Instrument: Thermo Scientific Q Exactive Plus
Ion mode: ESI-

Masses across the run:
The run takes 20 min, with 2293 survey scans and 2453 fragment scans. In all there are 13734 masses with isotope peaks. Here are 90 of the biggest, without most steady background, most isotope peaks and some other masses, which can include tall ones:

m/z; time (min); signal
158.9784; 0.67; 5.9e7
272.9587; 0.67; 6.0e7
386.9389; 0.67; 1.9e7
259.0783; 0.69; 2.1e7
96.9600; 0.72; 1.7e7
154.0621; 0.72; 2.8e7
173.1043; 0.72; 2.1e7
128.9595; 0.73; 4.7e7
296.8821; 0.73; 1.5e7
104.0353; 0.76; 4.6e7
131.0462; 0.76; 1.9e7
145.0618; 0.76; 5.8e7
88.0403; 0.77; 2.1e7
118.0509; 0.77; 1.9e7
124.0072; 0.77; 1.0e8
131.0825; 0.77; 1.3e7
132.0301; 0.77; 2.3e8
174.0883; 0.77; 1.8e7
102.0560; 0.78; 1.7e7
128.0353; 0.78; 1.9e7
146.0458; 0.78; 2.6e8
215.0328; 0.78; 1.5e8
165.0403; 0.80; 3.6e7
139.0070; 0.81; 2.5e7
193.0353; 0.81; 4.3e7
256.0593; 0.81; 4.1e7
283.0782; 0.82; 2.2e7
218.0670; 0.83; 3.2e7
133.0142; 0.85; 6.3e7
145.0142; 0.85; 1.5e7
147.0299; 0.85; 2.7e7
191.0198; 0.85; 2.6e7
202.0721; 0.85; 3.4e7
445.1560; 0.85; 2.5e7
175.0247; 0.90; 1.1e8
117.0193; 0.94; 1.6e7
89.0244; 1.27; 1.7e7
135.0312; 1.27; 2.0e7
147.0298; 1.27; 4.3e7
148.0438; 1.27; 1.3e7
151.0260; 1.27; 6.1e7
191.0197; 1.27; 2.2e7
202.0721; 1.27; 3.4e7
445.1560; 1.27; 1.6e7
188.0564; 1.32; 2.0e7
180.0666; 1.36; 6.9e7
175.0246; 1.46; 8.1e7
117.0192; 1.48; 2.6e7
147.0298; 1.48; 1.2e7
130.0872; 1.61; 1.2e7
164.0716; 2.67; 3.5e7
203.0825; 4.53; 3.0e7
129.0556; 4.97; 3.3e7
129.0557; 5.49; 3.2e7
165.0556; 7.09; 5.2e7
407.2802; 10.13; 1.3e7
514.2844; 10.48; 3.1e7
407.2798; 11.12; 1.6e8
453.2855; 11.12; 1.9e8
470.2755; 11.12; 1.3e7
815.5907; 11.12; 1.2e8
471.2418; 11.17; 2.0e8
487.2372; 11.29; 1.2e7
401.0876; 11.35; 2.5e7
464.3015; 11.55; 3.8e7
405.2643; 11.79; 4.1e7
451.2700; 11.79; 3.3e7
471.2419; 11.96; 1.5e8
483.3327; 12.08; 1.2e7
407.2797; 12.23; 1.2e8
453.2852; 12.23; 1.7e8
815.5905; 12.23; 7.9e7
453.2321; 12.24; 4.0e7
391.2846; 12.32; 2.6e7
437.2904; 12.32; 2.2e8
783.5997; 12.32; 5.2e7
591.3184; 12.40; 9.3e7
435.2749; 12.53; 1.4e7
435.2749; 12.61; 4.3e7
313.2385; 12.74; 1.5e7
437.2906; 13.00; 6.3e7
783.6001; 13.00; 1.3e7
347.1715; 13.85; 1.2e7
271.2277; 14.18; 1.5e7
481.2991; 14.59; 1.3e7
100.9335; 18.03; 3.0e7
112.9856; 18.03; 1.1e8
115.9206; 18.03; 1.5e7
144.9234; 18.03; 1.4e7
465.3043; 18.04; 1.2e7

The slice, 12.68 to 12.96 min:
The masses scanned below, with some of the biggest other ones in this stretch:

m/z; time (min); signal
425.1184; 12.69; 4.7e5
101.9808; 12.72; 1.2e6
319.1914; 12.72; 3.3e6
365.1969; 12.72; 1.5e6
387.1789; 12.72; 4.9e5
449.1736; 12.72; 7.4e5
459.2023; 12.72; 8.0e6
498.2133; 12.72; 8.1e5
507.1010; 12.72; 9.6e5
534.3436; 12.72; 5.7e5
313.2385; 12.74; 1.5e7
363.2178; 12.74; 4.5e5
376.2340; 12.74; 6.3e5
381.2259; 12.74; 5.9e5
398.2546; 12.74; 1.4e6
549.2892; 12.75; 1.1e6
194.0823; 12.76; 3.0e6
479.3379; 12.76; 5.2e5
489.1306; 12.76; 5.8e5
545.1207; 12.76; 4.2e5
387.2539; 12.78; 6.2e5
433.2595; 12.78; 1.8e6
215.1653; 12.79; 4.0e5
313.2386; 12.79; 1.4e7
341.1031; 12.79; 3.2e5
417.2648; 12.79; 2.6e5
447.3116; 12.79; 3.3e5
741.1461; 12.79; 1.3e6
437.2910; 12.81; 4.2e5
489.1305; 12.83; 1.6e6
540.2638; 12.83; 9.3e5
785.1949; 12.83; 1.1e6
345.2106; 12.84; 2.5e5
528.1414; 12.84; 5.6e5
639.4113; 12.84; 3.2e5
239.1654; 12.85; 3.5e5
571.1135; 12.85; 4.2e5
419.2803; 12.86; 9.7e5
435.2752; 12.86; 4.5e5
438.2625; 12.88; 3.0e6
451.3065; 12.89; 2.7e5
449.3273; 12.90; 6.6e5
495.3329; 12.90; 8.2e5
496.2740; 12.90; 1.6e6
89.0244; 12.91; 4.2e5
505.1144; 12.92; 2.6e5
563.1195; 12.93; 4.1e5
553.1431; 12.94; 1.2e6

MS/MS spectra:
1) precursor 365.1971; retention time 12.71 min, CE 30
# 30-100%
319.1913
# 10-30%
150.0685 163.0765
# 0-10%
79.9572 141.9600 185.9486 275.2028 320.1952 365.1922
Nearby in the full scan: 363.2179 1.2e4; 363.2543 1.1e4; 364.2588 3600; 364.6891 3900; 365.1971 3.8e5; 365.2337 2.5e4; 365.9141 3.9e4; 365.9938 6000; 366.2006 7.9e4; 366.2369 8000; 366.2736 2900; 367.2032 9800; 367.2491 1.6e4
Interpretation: Ion formula C20H29O6-; adduct and structure open.
Peak formulas, by exact mass: 365.1922: C20H29O6- (precursor) | 319.1913: C19H27O4- (loss of CH2O2) | 163.0765: C10H11O2- | 150.0685: C9H10O2-•

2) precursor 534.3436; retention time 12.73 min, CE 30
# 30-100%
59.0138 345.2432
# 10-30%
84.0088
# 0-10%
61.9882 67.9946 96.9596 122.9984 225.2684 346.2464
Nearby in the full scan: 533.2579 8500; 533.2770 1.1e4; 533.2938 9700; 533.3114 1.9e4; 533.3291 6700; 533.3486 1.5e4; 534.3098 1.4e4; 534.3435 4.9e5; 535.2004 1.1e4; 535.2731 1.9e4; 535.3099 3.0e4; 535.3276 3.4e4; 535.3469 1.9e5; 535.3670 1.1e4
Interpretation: Formula only (level 4): C30H49NO7, [M-H]-.
Peak formulas, by exact mass: 345.2432: C22H33O3- | 84.0088: C3H2NO2- | 59.0138: C2H3O2-

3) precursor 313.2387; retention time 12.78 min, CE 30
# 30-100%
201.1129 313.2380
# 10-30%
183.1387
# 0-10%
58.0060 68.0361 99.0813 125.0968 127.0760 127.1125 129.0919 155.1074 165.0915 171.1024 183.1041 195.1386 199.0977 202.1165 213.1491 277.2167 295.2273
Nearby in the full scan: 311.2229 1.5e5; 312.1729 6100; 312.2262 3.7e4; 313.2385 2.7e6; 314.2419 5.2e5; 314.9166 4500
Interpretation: Ion formula C18H33O4-; adduct and structure open. Likely class: Fatty Acyls.
Peak formulas, by exact mass: 313.2380: C18H33O4- (precursor) | 295.2273: C18H31O3- (loss of H2O) | 277.2167: C18H29O2- (loss of 2 H2O) | 201.1129: C10H17O4- | 183.1387: C11H19O2- | 171.1024: C9H15O3- | 165.0915: C10H13O2- | 155.1074: C9H15O2- | 129.0919: C7H13O2- | 127.1125: C8H15O- | 125.0968: C8H13O- | 99.0813: C6H11O-

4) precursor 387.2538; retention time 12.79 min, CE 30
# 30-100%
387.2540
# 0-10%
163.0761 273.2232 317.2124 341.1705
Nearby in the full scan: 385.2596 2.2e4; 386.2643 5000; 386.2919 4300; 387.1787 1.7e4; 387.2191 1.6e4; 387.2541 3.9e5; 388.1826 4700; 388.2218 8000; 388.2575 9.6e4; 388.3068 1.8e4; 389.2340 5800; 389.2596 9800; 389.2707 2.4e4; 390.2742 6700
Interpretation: [M-H]- of C24H36O4; best candidate, uncertain: 3,7-Diketocholanic acid, CC(CCC(=O)O)C1CCC2C3C(=O)CC4CC(=O)CCC4(C)C3CCC12C.
Ranked candidates for C24H36O4 [M-H]-: 3,7-Diketocholanic acid, CC(CCC(=O)O)C1CCC2C3C(=O)CC4CC(=O)CCC4(C)C3CCC12C (0.68) | CC(CCC(=O)O)C1CC(=O)C2C3CCC4CC(=O)CCC4(C)C3CCC12C (0.09) | CC(CCC(=O)O)CC12CCCC1C1C(=O)CC3CC(=O)CCC3(C)C1CC2 (0.07) | none of these (0.16)
Peak formulas, by exact mass: 387.2540: C24H35O4- (precursor) | 317.2124: C20H29O3- (loss of C4H6O) | 163.0761: C10H11O2-

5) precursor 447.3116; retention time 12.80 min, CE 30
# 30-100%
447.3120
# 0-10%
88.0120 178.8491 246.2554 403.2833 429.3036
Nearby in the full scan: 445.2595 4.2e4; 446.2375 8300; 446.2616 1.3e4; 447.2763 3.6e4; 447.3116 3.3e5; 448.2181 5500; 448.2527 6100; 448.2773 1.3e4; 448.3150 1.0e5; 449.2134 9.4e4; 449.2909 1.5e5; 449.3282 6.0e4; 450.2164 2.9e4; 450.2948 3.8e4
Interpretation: Best ion formula, uncertain: C27H43O5-.

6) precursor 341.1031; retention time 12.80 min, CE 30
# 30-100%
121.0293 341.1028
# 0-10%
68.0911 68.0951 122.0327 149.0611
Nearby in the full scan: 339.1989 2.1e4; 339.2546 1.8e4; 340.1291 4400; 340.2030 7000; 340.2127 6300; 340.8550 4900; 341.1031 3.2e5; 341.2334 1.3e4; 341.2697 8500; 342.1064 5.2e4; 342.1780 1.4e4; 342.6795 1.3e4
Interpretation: Likely formula C19H18O6 ([M-H]-, ion C19H17O6-).
Peak formulas, by exact mass: 341.1028: C19H17O6- (precursor) | 149.0611: C9H9O2- | 121.0293: C7H5O2-

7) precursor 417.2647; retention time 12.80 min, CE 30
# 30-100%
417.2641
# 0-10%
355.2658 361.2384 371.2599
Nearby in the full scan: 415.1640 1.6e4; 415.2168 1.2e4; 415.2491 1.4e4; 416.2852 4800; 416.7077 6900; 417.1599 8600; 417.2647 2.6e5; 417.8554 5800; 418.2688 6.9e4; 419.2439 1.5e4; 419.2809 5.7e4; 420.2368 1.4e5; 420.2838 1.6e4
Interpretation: Ion formula C25H37O5-; adduct and structure open.

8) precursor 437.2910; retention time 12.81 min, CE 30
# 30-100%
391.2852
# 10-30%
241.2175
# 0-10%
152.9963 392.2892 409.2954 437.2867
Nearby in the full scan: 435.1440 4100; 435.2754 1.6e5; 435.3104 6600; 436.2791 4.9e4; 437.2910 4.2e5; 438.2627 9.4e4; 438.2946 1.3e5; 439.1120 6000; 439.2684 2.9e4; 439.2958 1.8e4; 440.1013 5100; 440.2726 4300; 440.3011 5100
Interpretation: Ion formula C25H41O6-; adduct and structure open.
Peak formulas, by exact mass: 437.2867: C25H41O6- (precursor) | 391.2852: C24H39O4- (loss of CH2O2) | 241.2175: C15H29O2-

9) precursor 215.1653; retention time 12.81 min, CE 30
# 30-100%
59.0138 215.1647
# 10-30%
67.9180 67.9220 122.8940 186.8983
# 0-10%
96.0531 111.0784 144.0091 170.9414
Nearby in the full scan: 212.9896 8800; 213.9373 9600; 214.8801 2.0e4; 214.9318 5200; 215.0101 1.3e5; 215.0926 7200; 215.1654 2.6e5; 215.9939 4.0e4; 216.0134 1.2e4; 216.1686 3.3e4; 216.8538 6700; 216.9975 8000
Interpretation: Ion formula C12H23O3-; adduct and structure open. This scan alone may not settle the call.
Ranked candidates for C12H24O3 [M-H]-: 3-hydroxylauric acid, CCCCCCCCCC(O)CC(=O)O (0.19) | none of these (0.81)
Peak formulas, by exact mass: 215.1647: C12H23O3- (precursor) | 59.0138: C2H3O2-

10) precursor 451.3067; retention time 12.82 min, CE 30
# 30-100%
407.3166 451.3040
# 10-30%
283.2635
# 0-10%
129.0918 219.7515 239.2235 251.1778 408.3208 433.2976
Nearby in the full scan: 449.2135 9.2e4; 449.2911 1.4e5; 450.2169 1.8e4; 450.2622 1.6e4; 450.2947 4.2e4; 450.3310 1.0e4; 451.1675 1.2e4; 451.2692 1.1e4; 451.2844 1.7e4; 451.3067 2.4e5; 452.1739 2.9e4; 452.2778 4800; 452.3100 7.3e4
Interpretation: Likely formula C26H44O6 ([M-H]-, ion C26H43O6-).
Peak formulas, by exact mass: 451.3040: C26H43O6- (precursor) | 407.3166: C25H43O4- (loss of CO2) | 283.2635: C18H35O2- | 129.0918: C7H13O2-

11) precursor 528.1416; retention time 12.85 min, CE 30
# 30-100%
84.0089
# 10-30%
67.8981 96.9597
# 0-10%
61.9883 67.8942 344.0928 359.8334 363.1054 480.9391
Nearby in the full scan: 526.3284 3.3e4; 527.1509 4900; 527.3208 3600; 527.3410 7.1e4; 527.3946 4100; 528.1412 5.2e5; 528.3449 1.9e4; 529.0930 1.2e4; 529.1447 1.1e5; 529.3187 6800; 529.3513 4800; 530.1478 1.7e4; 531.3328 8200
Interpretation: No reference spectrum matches. No formula scored well.

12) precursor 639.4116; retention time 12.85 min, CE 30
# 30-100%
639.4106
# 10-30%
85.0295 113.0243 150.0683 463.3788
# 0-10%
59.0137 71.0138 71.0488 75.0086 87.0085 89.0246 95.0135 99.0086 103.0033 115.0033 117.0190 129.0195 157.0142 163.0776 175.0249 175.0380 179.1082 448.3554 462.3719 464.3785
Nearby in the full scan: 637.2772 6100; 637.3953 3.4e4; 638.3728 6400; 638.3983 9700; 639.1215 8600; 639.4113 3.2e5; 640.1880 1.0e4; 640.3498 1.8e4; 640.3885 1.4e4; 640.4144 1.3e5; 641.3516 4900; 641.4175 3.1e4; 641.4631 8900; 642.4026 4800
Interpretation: Ion formula C35H59O10-; adduct and structure open.
Peak formulas, by exact mass: 639.4106: C35H59O10- (precursor) | 463.3788: C29H51O4- | 462.3719: C29H50O4-• | 448.3554: C28H48O4-• | 179.1082: C11H15O2- | 175.0249: C6H7O6- | 157.0142: C6H5O5- | 150.0683: C9H10O2-• | 129.0195: C5H5O4- | 117.0190: C4H5O4- | 115.0033: C4H3O4- | 113.0243: C5H5O3- | 103.0033: C3H3O4- | 99.0086: C4H3O3- | 95.0135: C5H3O2- | 89.0246: C3H5O3- | 87.0085: C3H3O3- | 85.0295: C4H5O2- | 75.0086: C2H3O3- | 71.0138: C3H3O2- | 59.0137: C2H3O2-

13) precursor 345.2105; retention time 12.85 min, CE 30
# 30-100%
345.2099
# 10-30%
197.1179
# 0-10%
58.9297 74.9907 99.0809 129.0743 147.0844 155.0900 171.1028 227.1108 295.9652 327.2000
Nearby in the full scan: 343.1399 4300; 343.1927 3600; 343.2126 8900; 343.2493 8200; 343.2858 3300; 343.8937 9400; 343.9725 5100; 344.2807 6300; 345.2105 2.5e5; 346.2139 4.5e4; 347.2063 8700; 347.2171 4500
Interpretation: Ion formula C18H33O4S-; adduct and structure open. Likely class: Fatty Acyls.
Peak formulas, by exact mass: 345.2099: C18H33O4S- (precursor) | 327.2000: C18H31O3S- (loss of H2O) | 227.1108: C12H19O2S- | 197.1179: C11H17O3- | 171.1028: C9H15O3- | 155.0900: C9H15S- | 147.0844: C7H15OS- | 129.0743: C7H13S- | 99.0809: C6H11O- | 74.9907: C2H3OS-

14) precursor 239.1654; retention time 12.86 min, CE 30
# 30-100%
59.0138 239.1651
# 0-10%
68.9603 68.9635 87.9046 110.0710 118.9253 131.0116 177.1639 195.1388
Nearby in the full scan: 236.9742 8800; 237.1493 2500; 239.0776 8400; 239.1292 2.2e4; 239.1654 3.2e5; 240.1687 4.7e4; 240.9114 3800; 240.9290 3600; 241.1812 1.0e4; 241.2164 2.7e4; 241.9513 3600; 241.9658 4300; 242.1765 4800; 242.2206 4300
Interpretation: Likely formula C14H24O3 ([M-H]-, ion C14H23O3-).
Peak formulas, by exact mass: 239.1651: C14H23O3- (precursor) | 195.1388: C12H19O2- (loss of C2H4O) | 177.1639: C13H21- (loss of CH2O3) | 59.0138: C2H3O2-

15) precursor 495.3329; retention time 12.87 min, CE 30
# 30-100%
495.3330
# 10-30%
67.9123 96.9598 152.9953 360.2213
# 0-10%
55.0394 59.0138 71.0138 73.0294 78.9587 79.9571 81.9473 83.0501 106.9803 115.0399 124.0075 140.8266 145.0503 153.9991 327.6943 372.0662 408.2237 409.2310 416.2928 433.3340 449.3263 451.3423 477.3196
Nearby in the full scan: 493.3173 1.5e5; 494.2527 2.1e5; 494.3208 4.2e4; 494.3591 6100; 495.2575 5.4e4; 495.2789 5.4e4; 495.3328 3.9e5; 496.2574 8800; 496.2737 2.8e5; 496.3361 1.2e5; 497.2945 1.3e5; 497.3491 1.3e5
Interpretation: Best ion formula, uncertain: C28H47O7-.

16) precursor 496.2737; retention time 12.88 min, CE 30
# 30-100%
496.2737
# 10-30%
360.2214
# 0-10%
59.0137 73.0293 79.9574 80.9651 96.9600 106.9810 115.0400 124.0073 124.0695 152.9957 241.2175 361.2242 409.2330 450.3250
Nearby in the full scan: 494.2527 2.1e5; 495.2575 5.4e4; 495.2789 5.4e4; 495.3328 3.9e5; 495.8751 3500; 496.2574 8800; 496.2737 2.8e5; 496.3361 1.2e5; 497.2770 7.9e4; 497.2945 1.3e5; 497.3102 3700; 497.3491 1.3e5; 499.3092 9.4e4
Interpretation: Best ion formula, uncertain: C26H42NO6S-.
Peak formulas, by exact mass: 496.2737: C26H42NO6S- (precursor) | 360.2214: C18H34NO4S- | 124.0073: C2H6NO3S- | 106.9810: C2H3O3S- | 96.9600: HO4S-

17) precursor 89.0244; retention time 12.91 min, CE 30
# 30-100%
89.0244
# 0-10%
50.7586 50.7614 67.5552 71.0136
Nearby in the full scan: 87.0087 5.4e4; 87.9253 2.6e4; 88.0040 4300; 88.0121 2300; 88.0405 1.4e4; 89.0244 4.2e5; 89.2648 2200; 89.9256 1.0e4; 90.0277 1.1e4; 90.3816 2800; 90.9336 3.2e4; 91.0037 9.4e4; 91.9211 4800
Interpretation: Ion formula C3H5O3-; adduct and structure open. This scan alone may not settle the call.

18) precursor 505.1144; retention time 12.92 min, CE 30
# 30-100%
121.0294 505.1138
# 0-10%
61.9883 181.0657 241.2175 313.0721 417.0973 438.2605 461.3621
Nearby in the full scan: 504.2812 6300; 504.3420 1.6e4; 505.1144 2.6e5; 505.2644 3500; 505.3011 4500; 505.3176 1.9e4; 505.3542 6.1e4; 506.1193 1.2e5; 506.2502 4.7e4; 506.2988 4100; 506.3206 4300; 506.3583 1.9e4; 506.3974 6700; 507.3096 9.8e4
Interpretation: Best ion formula, uncertain: C27H21O10-.
Peak formulas, by exact mass: 505.1138: C27H21O10- (precursor) | 417.0973: C24H17O7- (loss of C3H4O3) | 313.0721: C17H13O6- | 121.0294: C7H5O2-

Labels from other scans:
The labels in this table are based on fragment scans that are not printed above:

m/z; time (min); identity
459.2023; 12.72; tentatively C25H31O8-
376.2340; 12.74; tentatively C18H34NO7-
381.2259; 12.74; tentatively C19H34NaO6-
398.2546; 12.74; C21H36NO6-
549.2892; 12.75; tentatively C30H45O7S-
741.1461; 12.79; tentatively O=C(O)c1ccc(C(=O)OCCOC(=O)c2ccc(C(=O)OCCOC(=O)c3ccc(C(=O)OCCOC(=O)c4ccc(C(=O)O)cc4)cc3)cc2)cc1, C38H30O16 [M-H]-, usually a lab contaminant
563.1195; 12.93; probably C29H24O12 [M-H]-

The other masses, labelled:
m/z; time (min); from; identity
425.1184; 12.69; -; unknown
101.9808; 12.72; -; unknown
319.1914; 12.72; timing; probably [M-H]- of the molecule that gives 365.1969 (C19H28O4)
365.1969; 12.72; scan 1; C20H29O6-, which with 319.1914 and 387.1789 fits [M+HCOO]- of C19H28O4
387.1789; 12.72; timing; probably [M-H+HCOONa]- of the molecule that gives 365.1969 (C19H28O4)
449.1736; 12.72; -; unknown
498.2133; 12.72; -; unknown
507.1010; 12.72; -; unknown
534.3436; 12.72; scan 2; probably C30H49NO7 [M-H]-
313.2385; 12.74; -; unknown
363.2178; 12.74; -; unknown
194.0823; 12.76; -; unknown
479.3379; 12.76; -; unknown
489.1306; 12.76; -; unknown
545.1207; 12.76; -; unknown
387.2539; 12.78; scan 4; tentatively 3,7-Diketocholanic acid, C24H36O4 [M-H]-
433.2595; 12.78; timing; probably [M+HCOO]- of the molecule that gives 387.2539 (tentatively 3,7-Diketocholanic acid)
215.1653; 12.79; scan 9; probably C12H23O3-
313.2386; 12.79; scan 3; C18H33O4-
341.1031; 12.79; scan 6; probably C19H18O6 [M-H]-
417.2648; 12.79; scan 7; probably C25H37O5-
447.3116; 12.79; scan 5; tentatively C27H43O5-
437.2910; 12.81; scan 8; C25H41O6-
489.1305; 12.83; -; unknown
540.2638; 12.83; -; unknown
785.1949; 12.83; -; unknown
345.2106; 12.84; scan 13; C18H33O4S-
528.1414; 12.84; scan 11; unknown
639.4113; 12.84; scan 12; C35H59O10-
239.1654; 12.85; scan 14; probably C14H24O3 [M-H]-
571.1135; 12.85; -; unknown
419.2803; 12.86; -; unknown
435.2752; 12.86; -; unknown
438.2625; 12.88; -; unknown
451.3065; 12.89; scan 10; probably C26H44O6 [M-H]-
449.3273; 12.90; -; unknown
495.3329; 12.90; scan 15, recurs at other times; tentatively C28H47O7- (perhaps background, or a peak's tail)
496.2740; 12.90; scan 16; tentatively C26H42NO6S-
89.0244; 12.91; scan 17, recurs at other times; probably C3H5O3- (perhaps background, or a peak's tail)
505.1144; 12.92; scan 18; tentatively C27H21O10-
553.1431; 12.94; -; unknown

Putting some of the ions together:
- At 12.72 min, 3 masses probably come from one molecule, C19H28O4: 365.1969 [M+HCOO]-, 319.1914 [M-H]- and 387.1789 [M-H+HCOONa]-.
- At 12.78 min, 2 masses probably come from one molecule, tentatively 3,7-Diketocholanic acid (C24H36O4): 387.2539 [M-H]- and 433.2595 [M+HCOO]-.